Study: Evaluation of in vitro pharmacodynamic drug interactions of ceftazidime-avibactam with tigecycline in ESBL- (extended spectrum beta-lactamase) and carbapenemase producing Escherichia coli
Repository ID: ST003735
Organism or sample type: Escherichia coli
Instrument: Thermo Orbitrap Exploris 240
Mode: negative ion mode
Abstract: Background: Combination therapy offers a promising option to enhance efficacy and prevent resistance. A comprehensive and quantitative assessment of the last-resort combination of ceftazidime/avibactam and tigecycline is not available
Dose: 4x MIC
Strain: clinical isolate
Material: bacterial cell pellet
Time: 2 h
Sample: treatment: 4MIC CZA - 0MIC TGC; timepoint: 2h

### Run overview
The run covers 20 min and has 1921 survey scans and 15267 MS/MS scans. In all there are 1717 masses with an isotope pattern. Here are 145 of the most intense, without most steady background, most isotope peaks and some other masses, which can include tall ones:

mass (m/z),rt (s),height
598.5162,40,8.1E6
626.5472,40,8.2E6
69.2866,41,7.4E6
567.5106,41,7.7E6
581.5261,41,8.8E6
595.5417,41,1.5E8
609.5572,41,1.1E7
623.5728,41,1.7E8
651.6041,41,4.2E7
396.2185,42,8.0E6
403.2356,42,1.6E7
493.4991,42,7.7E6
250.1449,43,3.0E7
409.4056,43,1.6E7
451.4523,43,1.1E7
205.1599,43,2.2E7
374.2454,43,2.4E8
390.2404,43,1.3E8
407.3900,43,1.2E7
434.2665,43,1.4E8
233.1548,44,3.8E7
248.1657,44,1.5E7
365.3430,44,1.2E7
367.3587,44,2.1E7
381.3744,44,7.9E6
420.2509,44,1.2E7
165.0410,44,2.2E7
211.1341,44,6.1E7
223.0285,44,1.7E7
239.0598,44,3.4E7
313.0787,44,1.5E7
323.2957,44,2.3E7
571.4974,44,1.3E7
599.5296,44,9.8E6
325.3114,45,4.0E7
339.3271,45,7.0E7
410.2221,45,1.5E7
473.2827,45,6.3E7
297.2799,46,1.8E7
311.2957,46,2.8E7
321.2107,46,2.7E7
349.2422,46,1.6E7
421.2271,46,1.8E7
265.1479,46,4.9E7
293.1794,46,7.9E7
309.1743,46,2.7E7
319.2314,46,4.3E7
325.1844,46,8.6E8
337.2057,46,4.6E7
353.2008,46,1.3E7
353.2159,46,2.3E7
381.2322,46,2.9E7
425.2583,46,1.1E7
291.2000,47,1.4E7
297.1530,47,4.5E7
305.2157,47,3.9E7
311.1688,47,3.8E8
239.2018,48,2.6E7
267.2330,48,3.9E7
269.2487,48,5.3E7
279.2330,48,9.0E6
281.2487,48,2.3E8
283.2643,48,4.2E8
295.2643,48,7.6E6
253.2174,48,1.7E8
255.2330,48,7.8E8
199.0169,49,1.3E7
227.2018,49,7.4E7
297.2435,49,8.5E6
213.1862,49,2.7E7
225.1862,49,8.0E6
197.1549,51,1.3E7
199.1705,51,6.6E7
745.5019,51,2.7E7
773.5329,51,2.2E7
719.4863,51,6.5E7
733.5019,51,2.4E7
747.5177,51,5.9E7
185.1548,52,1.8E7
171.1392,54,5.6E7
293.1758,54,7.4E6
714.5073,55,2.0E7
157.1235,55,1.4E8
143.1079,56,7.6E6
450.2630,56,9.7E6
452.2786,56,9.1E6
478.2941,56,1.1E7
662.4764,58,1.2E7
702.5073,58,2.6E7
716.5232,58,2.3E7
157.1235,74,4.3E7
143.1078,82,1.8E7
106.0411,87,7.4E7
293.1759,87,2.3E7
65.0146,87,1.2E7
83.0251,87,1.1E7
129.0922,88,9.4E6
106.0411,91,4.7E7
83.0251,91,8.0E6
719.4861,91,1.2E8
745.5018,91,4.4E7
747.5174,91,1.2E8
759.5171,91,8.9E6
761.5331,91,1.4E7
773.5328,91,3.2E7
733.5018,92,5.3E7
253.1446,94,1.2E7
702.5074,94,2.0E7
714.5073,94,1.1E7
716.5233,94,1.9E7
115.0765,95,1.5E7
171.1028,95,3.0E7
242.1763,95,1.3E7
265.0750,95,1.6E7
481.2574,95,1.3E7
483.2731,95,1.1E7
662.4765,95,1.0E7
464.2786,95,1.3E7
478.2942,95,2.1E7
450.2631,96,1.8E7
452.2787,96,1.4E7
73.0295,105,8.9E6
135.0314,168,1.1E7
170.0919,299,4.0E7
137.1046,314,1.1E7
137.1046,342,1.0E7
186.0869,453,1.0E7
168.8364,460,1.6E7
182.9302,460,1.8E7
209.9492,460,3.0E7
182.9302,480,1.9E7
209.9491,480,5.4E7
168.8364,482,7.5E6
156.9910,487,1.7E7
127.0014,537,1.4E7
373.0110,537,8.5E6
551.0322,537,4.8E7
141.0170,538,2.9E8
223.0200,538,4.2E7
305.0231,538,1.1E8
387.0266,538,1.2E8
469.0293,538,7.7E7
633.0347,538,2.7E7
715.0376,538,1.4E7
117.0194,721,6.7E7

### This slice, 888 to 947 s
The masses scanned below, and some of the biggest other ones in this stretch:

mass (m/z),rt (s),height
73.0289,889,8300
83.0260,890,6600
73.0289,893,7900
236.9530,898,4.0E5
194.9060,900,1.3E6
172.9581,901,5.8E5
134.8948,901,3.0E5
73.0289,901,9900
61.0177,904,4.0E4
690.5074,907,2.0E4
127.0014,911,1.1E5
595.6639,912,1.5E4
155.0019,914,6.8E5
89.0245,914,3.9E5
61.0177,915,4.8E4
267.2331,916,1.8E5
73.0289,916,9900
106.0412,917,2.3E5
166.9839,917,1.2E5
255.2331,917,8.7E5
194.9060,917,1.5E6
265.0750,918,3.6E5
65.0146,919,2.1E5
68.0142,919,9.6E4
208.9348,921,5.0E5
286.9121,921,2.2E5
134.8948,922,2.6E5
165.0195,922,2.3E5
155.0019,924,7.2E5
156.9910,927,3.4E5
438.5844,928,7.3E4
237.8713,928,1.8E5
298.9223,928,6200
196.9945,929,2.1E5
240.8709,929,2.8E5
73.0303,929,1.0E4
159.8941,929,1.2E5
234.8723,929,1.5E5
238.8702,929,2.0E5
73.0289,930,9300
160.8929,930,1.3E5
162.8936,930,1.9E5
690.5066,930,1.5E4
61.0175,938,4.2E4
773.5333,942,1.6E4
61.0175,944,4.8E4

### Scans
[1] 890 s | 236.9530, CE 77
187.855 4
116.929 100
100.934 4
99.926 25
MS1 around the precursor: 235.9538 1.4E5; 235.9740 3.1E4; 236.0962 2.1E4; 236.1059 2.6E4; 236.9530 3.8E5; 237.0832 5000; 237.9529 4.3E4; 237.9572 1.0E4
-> Reads as inorganic or metal-containing ion. A better scan would help confirm this. Estimated probability 0.78.

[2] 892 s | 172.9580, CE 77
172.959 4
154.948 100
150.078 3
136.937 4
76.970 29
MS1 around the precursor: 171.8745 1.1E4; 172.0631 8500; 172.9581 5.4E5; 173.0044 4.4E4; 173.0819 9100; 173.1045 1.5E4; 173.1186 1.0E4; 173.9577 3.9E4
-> Ion formula probably C2H5O5S2-. A better scan would help confirm this. Estimated probability 0.89.
Peak assignments: 76.970 = CHO2S- loss of CH4O3S; 154.948 = C2H3O4S2- loss of H2O; 172.959 = precursor

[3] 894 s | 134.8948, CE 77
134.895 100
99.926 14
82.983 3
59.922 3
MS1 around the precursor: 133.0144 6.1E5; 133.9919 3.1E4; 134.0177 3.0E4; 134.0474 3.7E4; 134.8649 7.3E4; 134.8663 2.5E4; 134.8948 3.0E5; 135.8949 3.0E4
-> Reads as inorganic or metal-containing ion. A better scan would help confirm this. Estimated probability 0.78.

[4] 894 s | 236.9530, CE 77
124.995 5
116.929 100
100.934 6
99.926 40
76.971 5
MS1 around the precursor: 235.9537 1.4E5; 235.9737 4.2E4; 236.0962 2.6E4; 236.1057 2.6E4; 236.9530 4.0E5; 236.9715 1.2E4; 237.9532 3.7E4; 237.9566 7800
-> Reads as inorganic or metal-containing ion. A better scan would help confirm this. Estimated probability 0.78.

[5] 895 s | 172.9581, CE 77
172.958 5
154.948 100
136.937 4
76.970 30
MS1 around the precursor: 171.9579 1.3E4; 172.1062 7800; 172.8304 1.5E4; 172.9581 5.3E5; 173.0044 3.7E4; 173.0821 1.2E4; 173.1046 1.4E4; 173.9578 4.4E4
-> Ion formula probably C2H5O5S2-. A better scan would help confirm this. Estimated probability 0.89.
Peak assignments: 76.970 = CHO2S- loss of CH4O3S; 154.948 = C2H3O4S2- loss of H2O; 172.958 = precursor

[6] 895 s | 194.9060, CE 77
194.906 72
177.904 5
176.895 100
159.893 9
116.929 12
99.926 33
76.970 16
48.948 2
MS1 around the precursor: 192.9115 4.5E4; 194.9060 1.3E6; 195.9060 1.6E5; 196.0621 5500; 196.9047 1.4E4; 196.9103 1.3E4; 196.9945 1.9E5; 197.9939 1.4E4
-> Reads as inorganic or metal-containing ion. Estimated probability 0.80.

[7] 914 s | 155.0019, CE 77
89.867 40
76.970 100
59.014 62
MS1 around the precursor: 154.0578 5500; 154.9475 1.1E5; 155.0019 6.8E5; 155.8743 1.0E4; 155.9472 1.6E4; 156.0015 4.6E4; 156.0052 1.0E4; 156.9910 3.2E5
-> The ion is C3H7O5S-. Estimated probability 0.94.
Ranked candidates for C3H8O5S [M-H]-: methyl 2,2-dihydroxyethanesulfonate, COS(=O)(=O)CC(O)O: 15%; something else: 85%
Peak assignments: 59.014 = C2H3O2- loss of CH4O3S; 76.970 = CHO2S- loss of C2H6O3

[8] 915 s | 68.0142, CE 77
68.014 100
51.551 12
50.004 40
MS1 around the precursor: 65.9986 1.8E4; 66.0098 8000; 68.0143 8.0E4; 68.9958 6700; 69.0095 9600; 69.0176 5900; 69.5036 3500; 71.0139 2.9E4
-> Likely formula C3H3NO ([M-H]-, ion C3H2NO-). A better scan would help confirm this. Estimated probability 0.85.
Peak assignments: 50.004 = C3N- loss of H2O; 68.014 = precursor

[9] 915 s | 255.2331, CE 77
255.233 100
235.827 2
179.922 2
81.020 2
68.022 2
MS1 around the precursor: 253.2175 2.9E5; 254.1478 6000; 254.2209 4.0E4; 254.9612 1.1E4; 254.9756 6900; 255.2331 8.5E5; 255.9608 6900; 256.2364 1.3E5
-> Ion formula probably C16H31O2-.

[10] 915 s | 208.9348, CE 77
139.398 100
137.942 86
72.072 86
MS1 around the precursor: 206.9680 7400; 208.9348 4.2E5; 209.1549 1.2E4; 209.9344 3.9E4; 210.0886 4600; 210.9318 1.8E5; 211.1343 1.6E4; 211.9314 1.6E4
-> Ion formula probably C2H6ClO5S2-. This ion alone may not settle the call. Much of the strong signal is not assigned to this ion.

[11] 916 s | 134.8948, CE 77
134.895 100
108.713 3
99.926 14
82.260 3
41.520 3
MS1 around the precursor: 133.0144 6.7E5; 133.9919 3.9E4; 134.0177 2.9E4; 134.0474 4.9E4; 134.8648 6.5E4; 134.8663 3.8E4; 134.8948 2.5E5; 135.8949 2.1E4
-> Reads as inorganic or metal-containing ion. A better scan would help confirm this. Estimated probability 0.78.

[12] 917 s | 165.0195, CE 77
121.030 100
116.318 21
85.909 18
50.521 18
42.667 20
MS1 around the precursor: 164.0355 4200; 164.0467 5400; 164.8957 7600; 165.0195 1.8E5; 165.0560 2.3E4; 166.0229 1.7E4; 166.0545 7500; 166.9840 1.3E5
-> Likely formula C8H6O4 ([M-H]-, ion C8H5O4-). Estimated probability 0.90.
Peak assignments: 121.030 = C7H5O2- loss of CO2

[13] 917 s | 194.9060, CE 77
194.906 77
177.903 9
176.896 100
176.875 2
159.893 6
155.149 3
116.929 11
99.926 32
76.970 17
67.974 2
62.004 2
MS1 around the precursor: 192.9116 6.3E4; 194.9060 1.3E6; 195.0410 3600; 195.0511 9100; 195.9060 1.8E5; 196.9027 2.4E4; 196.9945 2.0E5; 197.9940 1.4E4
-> Reads as inorganic or metal-containing ion. Estimated probability 0.80.

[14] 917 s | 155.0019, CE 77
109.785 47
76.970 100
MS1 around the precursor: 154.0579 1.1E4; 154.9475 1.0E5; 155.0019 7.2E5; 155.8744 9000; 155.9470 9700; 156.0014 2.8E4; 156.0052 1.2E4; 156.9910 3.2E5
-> Ion formula probably C3H7O5S-. A better scan would help confirm this. Estimated probability 0.87.
Ranked candidates for C3H8O5S [M-H]-: methyl 2,2-dihydroxyethanesulfonate, COS(=O)(=O)CC(O)O: 11%; something else: 89%
Peak assignments: 76.970 = CHO2S- loss of C2H6O3

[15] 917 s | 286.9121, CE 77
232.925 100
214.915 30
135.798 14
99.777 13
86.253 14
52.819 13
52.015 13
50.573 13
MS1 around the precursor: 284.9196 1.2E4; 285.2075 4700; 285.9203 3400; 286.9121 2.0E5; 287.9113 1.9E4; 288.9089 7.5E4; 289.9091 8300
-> Reads as inorganic or metal-containing ion. A better scan would help confirm this. Estimated probability 0.78.

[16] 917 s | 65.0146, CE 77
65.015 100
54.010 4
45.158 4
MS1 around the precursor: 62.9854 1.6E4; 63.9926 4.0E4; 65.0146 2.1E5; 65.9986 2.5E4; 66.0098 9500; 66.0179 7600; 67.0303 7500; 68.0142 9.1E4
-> Ion formula probably C3HN2-. A better scan would help confirm this.

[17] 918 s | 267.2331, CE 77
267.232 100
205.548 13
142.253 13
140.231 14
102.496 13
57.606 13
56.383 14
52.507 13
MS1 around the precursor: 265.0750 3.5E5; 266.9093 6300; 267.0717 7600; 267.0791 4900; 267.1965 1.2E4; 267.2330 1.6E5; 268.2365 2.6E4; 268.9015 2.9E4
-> Ion formula probably C17H31O2-. A better scan would help confirm this.

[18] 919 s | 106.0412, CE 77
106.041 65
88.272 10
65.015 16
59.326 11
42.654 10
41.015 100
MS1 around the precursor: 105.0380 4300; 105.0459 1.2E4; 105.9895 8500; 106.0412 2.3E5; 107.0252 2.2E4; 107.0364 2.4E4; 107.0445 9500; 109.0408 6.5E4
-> Likely formula C5H5N3 ([M-H]-, ion C5H4N3-). Estimated probability 0.90.
Ranked candidates for C5H5N3 [M-H]-: 5-ethynyl-1H-imidazol-2-amine, C#Cc1cnc(N)[nH]1: 10%; CC(CC#N)=NC#N (in silico): 4%; something else: 86%
Peak assignments: 65.015 = C3HN2- loss of C2H3N; 106.041 = precursor

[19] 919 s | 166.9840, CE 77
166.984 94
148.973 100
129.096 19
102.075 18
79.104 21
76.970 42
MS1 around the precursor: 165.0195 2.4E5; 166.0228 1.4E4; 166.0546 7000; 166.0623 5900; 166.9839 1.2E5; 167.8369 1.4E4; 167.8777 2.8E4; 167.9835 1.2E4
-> Ion formula probably C4H7O3S2-. Estimated probability 0.79.
Ranked candidates for C4H8O3S2 [M-H]-: CSS(=O)(=O)C=CCO (in silico): 7%; 2,3-bis(sulfanyl)oxolane-2,4-diol, OC1COC(O)(S)C1S: 5%; something else: 88%
Peak assignments: 76.970 = CHO2S- loss of C3H6OS; 148.973 = C4H5O2S2- loss of H2O; 166.984 = precursor

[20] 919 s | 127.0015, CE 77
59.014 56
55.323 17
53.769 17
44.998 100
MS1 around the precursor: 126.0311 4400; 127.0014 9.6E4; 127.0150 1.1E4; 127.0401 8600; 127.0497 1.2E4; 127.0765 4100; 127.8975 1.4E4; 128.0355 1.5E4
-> Reads as salt cluster ion (C3H4O4Na-). Estimated probability 0.97.

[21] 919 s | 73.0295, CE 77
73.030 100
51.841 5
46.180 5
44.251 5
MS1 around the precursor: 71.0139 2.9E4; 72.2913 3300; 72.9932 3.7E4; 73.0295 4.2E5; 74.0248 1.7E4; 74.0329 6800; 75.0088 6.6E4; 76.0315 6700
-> The ion is C3H5O2-. A better scan would help confirm this.

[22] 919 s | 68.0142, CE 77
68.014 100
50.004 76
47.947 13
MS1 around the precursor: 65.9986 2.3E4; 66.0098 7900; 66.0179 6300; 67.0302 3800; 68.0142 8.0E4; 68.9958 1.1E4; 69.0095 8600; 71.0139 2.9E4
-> Likely formula C3H3NO ([M-H]-, ion C3H2NO-). Estimated probability 0.91.
Peak assignments: 50.004 = C3N- loss of H2O; 68.014 = precursor

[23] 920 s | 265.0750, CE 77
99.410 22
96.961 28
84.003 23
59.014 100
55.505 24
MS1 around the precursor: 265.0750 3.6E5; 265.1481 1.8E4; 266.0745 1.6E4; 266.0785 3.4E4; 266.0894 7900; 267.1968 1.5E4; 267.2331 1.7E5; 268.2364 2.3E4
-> Likely formula C10H18O6S ([M-H]-, ion C10H17O6S-). Estimated probability 0.83.
Peak assignments: 59.014 = C2H3O2-; 96.961 = HO4S-

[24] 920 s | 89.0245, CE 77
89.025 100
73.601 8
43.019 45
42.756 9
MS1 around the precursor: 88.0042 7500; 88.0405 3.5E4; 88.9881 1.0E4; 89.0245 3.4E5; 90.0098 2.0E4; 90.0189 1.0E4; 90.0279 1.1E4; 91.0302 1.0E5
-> The ion is C3H5O3-. A better scan would help confirm this. Estimated probability 0.98.
Peak assignments: 43.019 = C2H3O- loss of CH2O2; 89.025 = precursor

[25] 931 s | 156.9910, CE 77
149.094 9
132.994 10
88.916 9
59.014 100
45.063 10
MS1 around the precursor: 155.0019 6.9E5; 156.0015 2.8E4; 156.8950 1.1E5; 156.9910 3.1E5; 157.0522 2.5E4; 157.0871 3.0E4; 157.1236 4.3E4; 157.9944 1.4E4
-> Neutral losses: H3PO4 to 59.014. No formula scored well. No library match.

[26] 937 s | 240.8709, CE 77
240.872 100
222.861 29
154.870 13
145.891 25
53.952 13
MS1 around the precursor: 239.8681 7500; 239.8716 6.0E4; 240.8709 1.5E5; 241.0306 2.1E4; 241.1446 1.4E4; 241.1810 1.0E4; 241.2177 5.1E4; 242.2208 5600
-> Reads as inorganic or metal-containing ion. Estimated probability 0.65.

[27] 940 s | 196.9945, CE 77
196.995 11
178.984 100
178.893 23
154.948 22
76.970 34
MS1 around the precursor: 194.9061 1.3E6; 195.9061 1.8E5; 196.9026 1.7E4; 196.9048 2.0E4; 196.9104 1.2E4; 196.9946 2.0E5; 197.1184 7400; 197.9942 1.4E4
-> Reads as inorganic or metal-containing ion. Estimated probability 0.80.

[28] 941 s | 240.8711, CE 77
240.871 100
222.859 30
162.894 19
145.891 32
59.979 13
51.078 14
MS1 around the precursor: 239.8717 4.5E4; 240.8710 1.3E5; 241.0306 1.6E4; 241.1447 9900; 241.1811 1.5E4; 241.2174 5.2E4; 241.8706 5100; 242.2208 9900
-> Reads as inorganic or metal-containing ion. Estimated probability 0.65.

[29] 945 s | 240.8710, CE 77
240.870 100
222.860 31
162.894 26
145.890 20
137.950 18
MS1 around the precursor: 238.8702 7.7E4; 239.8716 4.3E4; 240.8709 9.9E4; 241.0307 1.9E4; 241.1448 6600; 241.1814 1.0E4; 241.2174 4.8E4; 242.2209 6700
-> Reads as inorganic or metal-containing ion. Estimated probability 0.65.

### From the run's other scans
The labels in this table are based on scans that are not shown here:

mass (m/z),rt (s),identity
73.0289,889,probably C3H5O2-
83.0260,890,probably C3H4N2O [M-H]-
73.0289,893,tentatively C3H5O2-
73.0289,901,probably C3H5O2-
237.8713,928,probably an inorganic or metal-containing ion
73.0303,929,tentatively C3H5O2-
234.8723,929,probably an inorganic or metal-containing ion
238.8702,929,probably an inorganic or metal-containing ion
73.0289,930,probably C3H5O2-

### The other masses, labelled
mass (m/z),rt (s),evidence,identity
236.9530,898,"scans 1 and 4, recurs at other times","probably an inorganic or metal-containing ion (perhaps background, or a peak's tail)"
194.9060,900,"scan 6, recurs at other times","probably an inorganic or metal-containing ion (perhaps background, or a peak's tail)"
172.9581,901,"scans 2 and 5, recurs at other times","tentatively C2H5O5S2- (perhaps background, or a peak's tail)"
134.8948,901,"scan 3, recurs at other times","probably an inorganic or metal-containing ion (perhaps background, or a peak's tail)"
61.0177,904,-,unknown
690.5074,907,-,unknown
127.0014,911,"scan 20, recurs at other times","probably a salt cluster ion (perhaps background, or a peak's tail)"
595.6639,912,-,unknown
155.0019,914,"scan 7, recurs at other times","C3H7O5S- (perhaps background, or a peak's tail)"
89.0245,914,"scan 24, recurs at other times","probably C3H5O3- (perhaps background, or a peak's tail)"
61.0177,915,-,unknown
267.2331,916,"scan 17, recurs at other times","tentatively C17H31O2- (perhaps background, or a peak's tail)"
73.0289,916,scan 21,probably C3H5O2-
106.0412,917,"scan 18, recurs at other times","probably C5H5N3 [M-H]- (perhaps background, or a peak's tail)"
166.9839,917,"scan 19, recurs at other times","tentatively C4H7O3S2- (perhaps background, or a peak's tail)"
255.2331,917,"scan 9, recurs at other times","tentatively C16H31O2- (perhaps background, or a peak's tail)"
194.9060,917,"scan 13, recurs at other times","probably an inorganic or metal-containing ion (perhaps background, or a peak's tail)"
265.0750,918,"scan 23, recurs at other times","probably C10H18O6S [M-H]- (perhaps background, or a peak's tail)"
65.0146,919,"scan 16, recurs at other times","tentatively C3HN2- (perhaps background, or a peak's tail)"
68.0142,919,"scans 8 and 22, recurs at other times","probably C3H3NO [M-H]- (perhaps background, or a peak's tail)"
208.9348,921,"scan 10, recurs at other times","tentatively C2H6ClO5S2- (the spectrum may be mixed) (perhaps background, or a peak's tail)"
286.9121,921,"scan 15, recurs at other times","probably an inorganic or metal-containing ion (perhaps background, or a peak's tail)"
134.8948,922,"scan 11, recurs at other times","probably an inorganic or metal-containing ion (perhaps background, or a peak's tail)"
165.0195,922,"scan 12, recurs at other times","probably C8H6O4 [M-H]- (perhaps background, or a peak's tail)"
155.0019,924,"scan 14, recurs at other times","tentatively C3H7O5S- (perhaps background, or a peak's tail)"
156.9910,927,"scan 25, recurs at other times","unknown (perhaps background, or a peak's tail)"
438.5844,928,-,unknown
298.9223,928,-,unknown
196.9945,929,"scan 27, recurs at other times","probably an inorganic or metal-containing ion (perhaps background, or a peak's tail)"
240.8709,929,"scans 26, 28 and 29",probably an inorganic or metal-containing ion
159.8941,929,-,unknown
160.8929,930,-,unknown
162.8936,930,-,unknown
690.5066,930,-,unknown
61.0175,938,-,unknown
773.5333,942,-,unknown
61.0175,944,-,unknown